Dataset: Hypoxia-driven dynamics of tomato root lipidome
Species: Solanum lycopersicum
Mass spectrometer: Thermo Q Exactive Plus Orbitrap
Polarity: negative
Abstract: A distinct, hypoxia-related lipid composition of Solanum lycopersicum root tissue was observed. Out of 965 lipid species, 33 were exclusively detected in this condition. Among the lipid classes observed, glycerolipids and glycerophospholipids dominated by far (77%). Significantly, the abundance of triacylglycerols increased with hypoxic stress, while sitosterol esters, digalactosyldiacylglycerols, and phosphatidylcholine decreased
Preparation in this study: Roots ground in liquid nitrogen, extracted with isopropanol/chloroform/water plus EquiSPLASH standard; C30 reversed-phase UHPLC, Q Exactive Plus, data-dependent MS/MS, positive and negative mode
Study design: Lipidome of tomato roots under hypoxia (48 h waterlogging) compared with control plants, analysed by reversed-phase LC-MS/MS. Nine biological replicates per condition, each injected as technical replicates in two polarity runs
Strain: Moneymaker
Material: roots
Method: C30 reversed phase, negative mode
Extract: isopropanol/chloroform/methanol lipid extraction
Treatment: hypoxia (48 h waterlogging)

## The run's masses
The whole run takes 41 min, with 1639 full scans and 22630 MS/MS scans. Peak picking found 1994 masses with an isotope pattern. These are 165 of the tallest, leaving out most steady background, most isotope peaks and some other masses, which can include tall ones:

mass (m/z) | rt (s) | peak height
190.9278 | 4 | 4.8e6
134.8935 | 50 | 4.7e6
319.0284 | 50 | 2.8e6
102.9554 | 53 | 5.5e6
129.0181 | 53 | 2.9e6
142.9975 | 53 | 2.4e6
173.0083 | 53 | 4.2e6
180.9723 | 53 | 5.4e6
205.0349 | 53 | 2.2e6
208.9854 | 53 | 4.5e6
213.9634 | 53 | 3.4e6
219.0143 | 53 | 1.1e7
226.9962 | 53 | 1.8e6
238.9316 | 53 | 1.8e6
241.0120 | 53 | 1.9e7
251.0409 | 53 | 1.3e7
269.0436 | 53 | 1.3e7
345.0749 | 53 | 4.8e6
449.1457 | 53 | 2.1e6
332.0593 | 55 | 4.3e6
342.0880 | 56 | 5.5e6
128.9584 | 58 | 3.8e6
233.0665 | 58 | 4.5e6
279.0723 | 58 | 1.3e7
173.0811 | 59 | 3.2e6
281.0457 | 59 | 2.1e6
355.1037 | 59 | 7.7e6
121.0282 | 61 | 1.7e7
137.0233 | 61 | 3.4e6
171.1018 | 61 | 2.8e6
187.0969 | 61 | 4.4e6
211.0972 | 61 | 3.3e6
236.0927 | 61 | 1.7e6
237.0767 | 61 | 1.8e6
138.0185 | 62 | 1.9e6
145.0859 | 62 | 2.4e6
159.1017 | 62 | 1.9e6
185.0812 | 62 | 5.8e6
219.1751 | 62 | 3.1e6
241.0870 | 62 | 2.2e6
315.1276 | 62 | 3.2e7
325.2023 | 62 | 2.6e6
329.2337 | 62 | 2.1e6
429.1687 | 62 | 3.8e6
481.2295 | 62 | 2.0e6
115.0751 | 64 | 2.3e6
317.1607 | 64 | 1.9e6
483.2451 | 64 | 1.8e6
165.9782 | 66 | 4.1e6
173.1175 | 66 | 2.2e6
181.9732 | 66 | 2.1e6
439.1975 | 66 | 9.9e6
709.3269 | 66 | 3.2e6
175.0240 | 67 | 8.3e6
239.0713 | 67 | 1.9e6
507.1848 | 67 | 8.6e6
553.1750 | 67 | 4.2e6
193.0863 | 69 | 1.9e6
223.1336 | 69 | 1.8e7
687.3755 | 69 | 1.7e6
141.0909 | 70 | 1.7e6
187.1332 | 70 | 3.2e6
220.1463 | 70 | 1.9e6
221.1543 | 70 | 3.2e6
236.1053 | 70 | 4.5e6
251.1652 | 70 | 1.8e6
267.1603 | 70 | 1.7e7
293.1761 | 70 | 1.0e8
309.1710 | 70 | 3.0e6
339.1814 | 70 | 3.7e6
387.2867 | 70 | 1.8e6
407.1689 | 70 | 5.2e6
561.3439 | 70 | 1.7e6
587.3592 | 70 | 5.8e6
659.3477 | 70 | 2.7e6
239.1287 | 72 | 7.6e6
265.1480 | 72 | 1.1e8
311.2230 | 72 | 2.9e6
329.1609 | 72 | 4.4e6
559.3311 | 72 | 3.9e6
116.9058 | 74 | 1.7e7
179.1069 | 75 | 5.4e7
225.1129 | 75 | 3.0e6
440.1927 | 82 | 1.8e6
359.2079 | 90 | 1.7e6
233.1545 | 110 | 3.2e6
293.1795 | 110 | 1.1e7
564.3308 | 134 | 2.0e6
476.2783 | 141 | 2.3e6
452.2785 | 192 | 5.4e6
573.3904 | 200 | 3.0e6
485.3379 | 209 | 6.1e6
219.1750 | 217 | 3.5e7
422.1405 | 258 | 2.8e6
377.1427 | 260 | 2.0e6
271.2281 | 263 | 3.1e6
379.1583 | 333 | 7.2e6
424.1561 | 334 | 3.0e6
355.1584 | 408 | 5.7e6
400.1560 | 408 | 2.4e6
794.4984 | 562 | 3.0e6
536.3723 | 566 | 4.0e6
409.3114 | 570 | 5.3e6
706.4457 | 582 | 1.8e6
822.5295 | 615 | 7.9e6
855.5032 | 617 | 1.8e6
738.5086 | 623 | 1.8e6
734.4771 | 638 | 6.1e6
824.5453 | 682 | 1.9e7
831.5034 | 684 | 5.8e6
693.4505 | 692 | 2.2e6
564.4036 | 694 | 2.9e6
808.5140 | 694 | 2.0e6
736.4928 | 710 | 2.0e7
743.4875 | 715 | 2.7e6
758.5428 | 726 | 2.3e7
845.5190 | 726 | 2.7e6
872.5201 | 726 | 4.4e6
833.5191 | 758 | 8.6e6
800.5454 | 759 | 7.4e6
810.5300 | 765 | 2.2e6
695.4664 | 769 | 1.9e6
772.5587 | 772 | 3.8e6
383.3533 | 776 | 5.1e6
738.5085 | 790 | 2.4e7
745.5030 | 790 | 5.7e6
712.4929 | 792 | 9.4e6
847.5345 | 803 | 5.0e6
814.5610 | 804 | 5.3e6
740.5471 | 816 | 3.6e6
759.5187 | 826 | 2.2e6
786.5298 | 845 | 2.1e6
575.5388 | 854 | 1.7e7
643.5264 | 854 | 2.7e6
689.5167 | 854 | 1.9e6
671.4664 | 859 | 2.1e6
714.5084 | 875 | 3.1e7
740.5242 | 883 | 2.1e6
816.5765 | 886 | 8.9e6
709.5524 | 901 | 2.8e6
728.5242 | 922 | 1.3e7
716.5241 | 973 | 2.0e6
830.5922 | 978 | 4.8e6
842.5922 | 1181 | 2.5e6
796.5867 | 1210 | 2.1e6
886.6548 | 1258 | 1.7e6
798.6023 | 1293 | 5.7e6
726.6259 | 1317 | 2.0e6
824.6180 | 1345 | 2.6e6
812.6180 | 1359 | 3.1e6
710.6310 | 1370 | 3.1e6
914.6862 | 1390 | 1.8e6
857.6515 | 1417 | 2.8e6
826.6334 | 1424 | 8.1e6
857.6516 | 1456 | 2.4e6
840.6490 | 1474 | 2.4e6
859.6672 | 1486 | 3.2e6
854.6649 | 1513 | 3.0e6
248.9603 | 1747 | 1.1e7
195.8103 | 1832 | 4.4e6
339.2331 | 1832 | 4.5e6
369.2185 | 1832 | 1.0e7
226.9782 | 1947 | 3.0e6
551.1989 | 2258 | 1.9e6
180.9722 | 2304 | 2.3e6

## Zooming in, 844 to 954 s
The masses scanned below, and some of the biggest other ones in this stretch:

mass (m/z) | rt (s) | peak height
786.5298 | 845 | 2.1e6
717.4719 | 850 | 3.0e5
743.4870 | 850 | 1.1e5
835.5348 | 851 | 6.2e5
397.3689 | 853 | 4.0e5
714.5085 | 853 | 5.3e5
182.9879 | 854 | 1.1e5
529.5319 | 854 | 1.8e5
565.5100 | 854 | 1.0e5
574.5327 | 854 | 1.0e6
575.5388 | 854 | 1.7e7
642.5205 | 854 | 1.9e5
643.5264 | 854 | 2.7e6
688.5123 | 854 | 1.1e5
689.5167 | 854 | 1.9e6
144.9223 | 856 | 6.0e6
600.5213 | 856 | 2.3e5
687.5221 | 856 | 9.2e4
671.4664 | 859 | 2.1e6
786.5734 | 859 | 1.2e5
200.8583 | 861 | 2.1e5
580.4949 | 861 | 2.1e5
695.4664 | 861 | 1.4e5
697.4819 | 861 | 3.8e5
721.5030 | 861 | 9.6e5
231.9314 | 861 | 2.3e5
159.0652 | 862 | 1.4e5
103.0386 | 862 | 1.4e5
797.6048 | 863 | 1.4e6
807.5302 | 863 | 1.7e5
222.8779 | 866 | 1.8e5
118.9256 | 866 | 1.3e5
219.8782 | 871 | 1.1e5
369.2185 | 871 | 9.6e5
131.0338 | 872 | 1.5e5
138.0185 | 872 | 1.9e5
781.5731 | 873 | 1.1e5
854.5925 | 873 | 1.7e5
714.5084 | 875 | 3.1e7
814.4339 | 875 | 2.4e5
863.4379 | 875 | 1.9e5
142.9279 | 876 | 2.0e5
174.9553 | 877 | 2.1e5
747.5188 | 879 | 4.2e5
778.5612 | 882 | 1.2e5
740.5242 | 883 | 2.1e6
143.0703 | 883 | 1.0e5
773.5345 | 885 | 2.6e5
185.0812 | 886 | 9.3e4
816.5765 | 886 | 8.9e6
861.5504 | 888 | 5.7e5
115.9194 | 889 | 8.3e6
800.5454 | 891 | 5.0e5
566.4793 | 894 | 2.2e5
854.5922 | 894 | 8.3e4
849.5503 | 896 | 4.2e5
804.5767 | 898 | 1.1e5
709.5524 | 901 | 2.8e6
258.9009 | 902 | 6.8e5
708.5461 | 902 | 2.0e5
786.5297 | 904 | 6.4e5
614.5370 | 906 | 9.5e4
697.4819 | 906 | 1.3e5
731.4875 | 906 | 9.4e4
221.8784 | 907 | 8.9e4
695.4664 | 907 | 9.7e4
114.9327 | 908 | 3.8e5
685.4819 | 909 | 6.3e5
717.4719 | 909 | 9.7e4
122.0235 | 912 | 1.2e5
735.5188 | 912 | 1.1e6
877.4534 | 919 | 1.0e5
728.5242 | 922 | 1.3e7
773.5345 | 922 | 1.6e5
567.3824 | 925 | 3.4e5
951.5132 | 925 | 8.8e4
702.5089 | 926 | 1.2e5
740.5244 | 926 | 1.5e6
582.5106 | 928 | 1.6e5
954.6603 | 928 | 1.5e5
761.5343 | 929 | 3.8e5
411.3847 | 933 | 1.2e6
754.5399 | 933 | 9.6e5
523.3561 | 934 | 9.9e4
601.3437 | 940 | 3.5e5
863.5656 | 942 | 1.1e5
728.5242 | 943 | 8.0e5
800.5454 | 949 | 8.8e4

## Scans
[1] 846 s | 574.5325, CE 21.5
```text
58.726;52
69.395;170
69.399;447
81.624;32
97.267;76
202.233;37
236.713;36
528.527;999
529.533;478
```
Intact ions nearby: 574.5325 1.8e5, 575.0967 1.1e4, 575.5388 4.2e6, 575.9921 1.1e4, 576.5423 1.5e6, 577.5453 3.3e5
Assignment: Reads as inorganic or metal-containing ion. A better scan would help confirm this.

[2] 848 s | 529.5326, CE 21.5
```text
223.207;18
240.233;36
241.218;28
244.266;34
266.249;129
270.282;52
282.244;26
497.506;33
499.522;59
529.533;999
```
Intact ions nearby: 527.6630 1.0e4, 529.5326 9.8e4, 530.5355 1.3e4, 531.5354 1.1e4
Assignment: Neutral losses: CH2O to 499.522, CH4O to 497.506.

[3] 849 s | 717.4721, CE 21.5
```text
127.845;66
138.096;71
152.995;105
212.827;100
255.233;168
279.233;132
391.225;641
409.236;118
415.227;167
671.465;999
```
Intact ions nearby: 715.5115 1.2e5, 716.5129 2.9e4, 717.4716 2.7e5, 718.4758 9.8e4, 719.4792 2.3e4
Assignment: Composition C38H70O10P-; not identified further. Class: Glycerophospholipids.
Annotated peaks:
- 671.465 C37H68O8P- (loss of CH2O2)
- 415.227 C21H36O6P-
- 409.236 C19H38O7P-
- 391.225 C19H36O6P-
- 279.233 C18H31O2-
- 255.233 C16H31O2-

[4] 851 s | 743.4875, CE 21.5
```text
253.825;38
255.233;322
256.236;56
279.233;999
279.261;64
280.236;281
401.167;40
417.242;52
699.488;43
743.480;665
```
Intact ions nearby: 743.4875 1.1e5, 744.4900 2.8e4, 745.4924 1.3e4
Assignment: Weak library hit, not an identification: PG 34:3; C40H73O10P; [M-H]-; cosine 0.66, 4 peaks.

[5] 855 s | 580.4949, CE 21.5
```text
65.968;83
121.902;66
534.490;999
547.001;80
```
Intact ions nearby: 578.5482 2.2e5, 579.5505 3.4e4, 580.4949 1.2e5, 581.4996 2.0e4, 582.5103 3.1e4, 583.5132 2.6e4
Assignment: Composition C35H66NO5-; not identified further.
Annotated peaks:
- 534.490 C34H64NO3- (loss of CH2O2)

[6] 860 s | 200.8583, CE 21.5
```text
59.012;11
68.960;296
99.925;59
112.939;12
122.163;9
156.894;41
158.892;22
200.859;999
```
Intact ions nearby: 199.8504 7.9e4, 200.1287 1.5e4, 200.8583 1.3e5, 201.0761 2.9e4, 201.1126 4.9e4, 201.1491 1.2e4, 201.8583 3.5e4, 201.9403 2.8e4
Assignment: Reads as inorganic or metal-containing ion. A better scan would help confirm this.

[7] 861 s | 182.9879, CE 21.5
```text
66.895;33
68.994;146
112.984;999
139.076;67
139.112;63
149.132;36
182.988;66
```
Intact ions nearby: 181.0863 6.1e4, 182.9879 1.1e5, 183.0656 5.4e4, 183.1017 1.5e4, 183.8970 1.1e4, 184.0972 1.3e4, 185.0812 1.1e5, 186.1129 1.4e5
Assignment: Reads as inorganic or metal-containing ion. A better scan would help confirm this.

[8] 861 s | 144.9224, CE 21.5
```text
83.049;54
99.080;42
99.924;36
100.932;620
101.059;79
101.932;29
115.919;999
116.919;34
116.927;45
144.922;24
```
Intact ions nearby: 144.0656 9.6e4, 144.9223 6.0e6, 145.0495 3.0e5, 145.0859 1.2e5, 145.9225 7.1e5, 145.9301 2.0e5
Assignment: Reads as inorganic or metal-containing ion.

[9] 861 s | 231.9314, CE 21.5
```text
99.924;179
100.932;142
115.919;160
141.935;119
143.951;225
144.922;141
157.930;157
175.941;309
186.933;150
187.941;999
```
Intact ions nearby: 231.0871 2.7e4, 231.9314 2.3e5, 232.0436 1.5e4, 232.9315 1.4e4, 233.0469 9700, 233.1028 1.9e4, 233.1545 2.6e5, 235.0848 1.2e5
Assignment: Reads as inorganic or metal-containing ion.

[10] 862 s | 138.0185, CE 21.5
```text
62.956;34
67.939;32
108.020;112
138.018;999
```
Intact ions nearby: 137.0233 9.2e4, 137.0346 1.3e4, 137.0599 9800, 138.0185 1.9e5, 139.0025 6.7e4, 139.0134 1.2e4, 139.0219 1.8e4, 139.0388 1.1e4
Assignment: Reads as inorganic or metal-containing ion. A better scan would help confirm this.

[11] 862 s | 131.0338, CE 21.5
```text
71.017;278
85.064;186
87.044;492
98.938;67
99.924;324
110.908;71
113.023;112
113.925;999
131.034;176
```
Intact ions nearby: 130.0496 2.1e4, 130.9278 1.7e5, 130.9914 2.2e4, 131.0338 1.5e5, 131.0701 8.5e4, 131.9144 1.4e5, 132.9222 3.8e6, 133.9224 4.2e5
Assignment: Neutral losses: CO2 to 87.044. The spectrum may be mixed.

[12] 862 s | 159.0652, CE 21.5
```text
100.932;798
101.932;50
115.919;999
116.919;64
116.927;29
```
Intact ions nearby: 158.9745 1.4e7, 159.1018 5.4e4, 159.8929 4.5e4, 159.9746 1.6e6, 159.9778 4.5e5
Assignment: Reads as inorganic or metal-containing ion. The spectrum may be mixed.

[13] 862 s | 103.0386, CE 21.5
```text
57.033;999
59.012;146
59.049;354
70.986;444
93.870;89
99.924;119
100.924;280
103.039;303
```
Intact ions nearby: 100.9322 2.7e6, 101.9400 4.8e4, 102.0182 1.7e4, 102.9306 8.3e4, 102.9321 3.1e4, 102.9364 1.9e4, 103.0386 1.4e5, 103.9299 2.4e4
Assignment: Neutral losses: CO2 to 59.049, CH2O2 to 57.033. The spectrum may be mixed.

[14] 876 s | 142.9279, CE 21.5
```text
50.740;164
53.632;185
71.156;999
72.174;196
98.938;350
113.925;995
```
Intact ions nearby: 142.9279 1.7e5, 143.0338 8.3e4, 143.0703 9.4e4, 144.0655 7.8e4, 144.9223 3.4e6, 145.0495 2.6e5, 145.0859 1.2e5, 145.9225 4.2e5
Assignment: Reads as inorganic or metal-containing ion. A better scan would help confirm this. The spectrum may be mixed.

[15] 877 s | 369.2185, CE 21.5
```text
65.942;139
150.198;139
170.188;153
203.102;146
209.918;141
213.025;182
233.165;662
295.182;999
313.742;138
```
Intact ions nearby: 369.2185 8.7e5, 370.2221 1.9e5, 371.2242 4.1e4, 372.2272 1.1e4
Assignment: Tentative composition C22H29N2O3-. A better scan would help confirm this.
Annotated peaks:
- 295.182 C19H23N2O- (loss of C3H6O2)
- 233.165 C14H21N2O-

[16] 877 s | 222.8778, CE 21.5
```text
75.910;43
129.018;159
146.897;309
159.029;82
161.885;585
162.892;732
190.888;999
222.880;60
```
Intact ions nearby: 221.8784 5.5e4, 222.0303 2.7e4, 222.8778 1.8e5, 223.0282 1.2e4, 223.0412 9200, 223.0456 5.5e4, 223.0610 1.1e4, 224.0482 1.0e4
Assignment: Reads as inorganic or metal-containing ion.

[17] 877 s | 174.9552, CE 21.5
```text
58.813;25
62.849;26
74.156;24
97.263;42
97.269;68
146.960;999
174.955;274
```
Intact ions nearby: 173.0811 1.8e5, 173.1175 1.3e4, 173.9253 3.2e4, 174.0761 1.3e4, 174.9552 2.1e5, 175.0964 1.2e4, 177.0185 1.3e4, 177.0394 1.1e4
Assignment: Reads as inorganic or metal-containing ion. A better scan would help confirm this.

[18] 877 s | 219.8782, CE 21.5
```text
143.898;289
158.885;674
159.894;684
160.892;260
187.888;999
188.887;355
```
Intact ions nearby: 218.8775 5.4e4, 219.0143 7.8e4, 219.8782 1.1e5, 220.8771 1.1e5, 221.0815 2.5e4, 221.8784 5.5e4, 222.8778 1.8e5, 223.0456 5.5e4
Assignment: Reads as inorganic or metal-containing ion.

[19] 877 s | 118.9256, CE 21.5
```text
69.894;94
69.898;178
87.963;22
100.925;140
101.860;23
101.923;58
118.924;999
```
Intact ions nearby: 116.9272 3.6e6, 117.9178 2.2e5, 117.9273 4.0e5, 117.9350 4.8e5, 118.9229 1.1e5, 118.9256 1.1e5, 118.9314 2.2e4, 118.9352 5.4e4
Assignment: Reads as inorganic or metal-containing ion. A better scan would help confirm this. The spectrum may be mixed.

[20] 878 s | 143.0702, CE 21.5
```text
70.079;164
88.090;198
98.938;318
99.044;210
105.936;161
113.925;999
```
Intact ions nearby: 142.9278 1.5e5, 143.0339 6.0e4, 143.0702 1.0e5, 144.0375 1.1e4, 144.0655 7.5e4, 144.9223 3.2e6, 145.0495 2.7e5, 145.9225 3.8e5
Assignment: Reads as inorganic or metal-containing ion. A better scan would help confirm this. The spectrum may be mixed.

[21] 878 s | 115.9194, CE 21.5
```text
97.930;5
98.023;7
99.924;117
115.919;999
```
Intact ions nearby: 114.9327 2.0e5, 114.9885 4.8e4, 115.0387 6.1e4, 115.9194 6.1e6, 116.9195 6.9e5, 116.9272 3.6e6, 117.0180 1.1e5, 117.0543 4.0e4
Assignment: Reads as inorganic or metal-containing ion.

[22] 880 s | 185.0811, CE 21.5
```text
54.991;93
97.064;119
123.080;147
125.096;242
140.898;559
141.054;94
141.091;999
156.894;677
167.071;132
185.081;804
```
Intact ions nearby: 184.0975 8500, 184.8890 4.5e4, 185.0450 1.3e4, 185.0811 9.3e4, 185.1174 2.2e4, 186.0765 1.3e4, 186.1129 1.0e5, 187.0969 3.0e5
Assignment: Neutral losses: H2O to 167.071, CO2 to 141.091.

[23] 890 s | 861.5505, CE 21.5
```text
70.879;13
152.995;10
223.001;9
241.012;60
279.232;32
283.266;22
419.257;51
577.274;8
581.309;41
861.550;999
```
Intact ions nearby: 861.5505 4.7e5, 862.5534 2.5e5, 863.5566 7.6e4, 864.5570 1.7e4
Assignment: Composition C45H82O13P-; not identified further. Class: Glycerophospholipids.
Annotated peaks:
- 861.550 precursor
- 581.309 C27H50O11P-
- 419.257 C21H40O6P-
- 279.232 C18H31O2-
- 241.012 C6H10O8P-
- 223.001 C6H8O7P-

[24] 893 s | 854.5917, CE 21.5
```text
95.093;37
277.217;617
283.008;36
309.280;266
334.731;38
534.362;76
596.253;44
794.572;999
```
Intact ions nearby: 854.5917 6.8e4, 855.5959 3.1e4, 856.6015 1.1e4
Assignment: Level 3: PC 18:3_20:1 | C46H84NO8P | [M+HCOO]-. Double-bond positions are not determined.
Annotated peaks:
- 794.572 C45H81NO8P- (loss of C2H4O2)
- 309.280 C20H37O2-
- 277.217 C18H29O2-

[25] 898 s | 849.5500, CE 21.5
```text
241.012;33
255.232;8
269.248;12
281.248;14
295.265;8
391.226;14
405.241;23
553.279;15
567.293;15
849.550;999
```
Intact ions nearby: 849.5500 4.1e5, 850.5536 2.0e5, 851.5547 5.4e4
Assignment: PI 35:1, C44H83O13P, [M-H]-; phosphatidylinositol by its class-specific fragments.
Annotated peaks:
- 849.550 precursor
- 567.293 C26H48O11P-
- 553.279 C25H46O11P-
- 405.241 C20H38O6P-
- 391.226 C19H36O6P-
- 295.265 C19H35O2-
- 281.248 C18H33O2-
- 269.248 C17H33O2-
- 255.232 C16H31O2-
- 241.012 C6H10O8P-

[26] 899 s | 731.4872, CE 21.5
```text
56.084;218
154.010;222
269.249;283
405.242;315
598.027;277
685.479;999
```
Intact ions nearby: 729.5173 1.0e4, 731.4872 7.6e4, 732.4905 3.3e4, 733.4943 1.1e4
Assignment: Composition C39H72O10P-; not identified further.

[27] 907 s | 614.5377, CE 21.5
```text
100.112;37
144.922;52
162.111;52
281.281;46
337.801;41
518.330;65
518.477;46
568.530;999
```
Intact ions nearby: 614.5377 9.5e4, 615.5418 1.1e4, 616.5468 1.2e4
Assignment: Tentative composition C36H72NO6-. Class: Sphingolipids.
Annotated peaks:
- 568.530 C35H70NO4- (loss of CH2O2)

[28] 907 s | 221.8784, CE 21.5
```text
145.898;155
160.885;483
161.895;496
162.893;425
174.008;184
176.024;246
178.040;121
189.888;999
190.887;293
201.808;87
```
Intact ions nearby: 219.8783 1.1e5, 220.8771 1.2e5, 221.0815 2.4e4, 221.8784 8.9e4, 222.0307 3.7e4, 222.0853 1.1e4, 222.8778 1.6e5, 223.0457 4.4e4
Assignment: Reads as inorganic or metal-containing ion.

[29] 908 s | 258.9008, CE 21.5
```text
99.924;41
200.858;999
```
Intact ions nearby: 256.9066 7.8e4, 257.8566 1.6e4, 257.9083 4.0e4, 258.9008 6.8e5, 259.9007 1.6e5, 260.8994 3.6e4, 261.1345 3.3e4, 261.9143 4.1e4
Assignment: Reads as inorganic or metal-containing ion. A better scan would help confirm this.

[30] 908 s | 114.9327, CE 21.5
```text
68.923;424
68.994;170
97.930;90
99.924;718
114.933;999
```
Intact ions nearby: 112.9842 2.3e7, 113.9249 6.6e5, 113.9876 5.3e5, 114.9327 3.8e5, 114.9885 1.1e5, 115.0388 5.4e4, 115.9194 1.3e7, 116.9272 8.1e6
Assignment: Reads as inorganic or metal-containing ion.

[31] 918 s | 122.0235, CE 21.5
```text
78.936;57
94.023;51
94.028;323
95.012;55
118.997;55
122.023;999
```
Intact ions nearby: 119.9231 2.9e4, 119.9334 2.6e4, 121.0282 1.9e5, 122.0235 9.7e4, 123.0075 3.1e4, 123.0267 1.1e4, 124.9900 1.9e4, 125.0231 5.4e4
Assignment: Neutral losses: HCN to 95.012, CO to 94.028.

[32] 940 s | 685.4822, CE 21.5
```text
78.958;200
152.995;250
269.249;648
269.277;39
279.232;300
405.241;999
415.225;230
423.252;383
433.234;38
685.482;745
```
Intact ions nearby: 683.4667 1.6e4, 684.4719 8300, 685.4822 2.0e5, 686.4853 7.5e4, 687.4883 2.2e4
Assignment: The fragments point to phosphatidic acid: PA 17:0_18:2, C38H71O8P, [M-H]-.
Annotated peaks:
- 685.482 precursor
- 423.252 C20H40O7P-
- 415.225 C21H36O6P-
- 405.241 C20H38O6P-
- 279.232 C18H31O2-
- 269.249 C17H33O2-

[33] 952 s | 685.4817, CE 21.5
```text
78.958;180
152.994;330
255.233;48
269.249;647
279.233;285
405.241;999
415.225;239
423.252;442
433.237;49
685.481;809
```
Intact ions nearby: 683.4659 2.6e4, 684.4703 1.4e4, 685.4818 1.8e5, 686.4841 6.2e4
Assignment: [M-H]- of PA 17:0_18:2, C38H71O8P (rule-based lipid annotation).
Annotated peaks:
- 685.481 precursor
- 433.237 C21H38O7P-
- 423.252 C20H40O7P-
- 415.225 C21H36O6P-
- 405.241 C20H38O6P-
- 279.233 C18H31O2-
- 269.249 C17H33O2-
- 255.233 C16H31O2-

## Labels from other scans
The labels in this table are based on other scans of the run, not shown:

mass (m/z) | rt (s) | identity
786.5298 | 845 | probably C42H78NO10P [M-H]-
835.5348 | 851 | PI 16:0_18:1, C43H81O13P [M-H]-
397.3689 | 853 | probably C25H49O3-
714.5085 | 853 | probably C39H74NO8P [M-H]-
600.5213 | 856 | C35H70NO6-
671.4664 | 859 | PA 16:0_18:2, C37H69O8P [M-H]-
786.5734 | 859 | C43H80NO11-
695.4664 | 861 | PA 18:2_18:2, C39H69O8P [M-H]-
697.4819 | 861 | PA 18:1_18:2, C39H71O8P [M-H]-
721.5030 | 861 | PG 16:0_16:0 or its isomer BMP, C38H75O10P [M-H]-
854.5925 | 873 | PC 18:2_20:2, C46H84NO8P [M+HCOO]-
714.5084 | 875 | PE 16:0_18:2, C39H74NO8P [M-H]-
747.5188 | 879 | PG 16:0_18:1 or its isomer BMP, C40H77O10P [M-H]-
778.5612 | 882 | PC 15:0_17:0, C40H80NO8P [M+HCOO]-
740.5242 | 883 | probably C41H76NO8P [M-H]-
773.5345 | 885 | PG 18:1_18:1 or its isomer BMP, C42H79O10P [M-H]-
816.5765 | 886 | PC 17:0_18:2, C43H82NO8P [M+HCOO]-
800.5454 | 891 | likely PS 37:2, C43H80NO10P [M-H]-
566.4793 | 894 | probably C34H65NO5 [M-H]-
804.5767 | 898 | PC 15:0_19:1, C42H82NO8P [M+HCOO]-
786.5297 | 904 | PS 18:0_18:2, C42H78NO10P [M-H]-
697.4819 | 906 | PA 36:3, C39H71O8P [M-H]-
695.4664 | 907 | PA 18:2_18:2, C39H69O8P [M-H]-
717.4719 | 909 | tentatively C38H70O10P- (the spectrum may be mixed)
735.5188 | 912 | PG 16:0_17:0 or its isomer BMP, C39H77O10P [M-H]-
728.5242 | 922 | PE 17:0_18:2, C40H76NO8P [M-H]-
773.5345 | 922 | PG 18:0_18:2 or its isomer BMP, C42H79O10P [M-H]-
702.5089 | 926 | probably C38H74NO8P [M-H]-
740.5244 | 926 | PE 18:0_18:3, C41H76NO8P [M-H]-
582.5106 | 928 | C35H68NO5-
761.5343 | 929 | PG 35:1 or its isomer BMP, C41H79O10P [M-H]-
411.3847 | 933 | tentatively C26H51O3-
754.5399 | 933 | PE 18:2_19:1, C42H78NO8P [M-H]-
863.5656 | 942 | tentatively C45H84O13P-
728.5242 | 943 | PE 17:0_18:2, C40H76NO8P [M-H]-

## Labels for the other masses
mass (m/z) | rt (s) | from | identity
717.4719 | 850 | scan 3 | C38H70O10P-
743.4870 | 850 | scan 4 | no label
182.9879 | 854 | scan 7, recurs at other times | probably an inorganic or metal-containing ion (perhaps background, or a peak's tail)
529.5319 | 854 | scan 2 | no label
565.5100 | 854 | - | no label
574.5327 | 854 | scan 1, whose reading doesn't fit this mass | no label
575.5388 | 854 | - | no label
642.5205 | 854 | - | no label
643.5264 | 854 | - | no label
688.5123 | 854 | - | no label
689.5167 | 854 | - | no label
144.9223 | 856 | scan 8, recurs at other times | probably an inorganic or metal-containing ion (perhaps background, or a peak's tail)
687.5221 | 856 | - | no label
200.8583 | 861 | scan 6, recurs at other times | probably an inorganic or metal-containing ion (perhaps background, or a peak's tail)
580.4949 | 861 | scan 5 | C35H66NO5-
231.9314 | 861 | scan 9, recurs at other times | probably an inorganic or metal-containing ion (perhaps background, or a peak's tail)
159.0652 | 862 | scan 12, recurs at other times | probably an inorganic or metal-containing ion (perhaps background, or a peak's tail)
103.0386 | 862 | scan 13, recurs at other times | no label (perhaps background, or a peak's tail)
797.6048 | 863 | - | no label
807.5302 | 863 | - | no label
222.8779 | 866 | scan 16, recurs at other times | probably an inorganic or metal-containing ion (perhaps background, or a peak's tail)
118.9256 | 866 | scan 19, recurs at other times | probably an inorganic or metal-containing ion (perhaps background, or a peak's tail)
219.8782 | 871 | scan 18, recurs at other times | probably an inorganic or metal-containing ion (perhaps background, or a peak's tail)
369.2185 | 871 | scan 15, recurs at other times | tentatively C22H29N2O3- (perhaps background, or a peak's tail)
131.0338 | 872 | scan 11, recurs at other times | no label (perhaps background, or a peak's tail)
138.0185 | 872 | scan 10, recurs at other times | probably an inorganic or metal-containing ion (perhaps background, or a peak's tail)
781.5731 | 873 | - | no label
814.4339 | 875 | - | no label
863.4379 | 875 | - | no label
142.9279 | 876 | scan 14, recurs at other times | probably an inorganic or metal-containing ion (perhaps background, or a peak's tail)
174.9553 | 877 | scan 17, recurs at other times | probably an inorganic or metal-containing ion (perhaps background, or a peak's tail)
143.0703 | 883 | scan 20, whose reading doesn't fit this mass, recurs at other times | no label (perhaps background, or a peak's tail)
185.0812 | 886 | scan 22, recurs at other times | no label (perhaps background, or a peak's tail)
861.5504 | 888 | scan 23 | C45H82O13P-
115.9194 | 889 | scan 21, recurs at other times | probably an inorganic or metal-containing ion (perhaps background, or a peak's tail)
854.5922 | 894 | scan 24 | PC 18:3_20:1, C46H84NO8P [M+HCOO]-
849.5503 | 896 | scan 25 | PI 35:1, C44H83O13P [M-H]-
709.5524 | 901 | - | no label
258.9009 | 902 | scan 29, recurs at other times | probably an inorganic or metal-containing ion (perhaps background, or a peak's tail)
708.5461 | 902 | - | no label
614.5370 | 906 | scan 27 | tentatively C36H72NO6-
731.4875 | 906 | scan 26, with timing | probably [M+HCOO]- of the molecule that gives 685.4819 (PA 17:0_18:2)
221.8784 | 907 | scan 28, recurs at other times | probably an inorganic or metal-containing ion (perhaps background, or a peak's tail)
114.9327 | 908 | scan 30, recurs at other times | probably an inorganic or metal-containing ion (perhaps background, or a peak's tail)
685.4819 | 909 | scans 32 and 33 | PA 17:0_18:2, C38H71O8P [M-H]-
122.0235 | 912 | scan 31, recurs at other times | no label (perhaps background, or a peak's tail)
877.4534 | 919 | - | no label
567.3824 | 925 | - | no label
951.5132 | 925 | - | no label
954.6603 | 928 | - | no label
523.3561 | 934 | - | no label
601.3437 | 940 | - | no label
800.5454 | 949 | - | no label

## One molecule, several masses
- At 909 s, 2 masses probably come from one molecule, PA 17:0_18:2 (C38H71O8P): 685.4819 [M-H]- and 731.4875 [M+HCOO]-.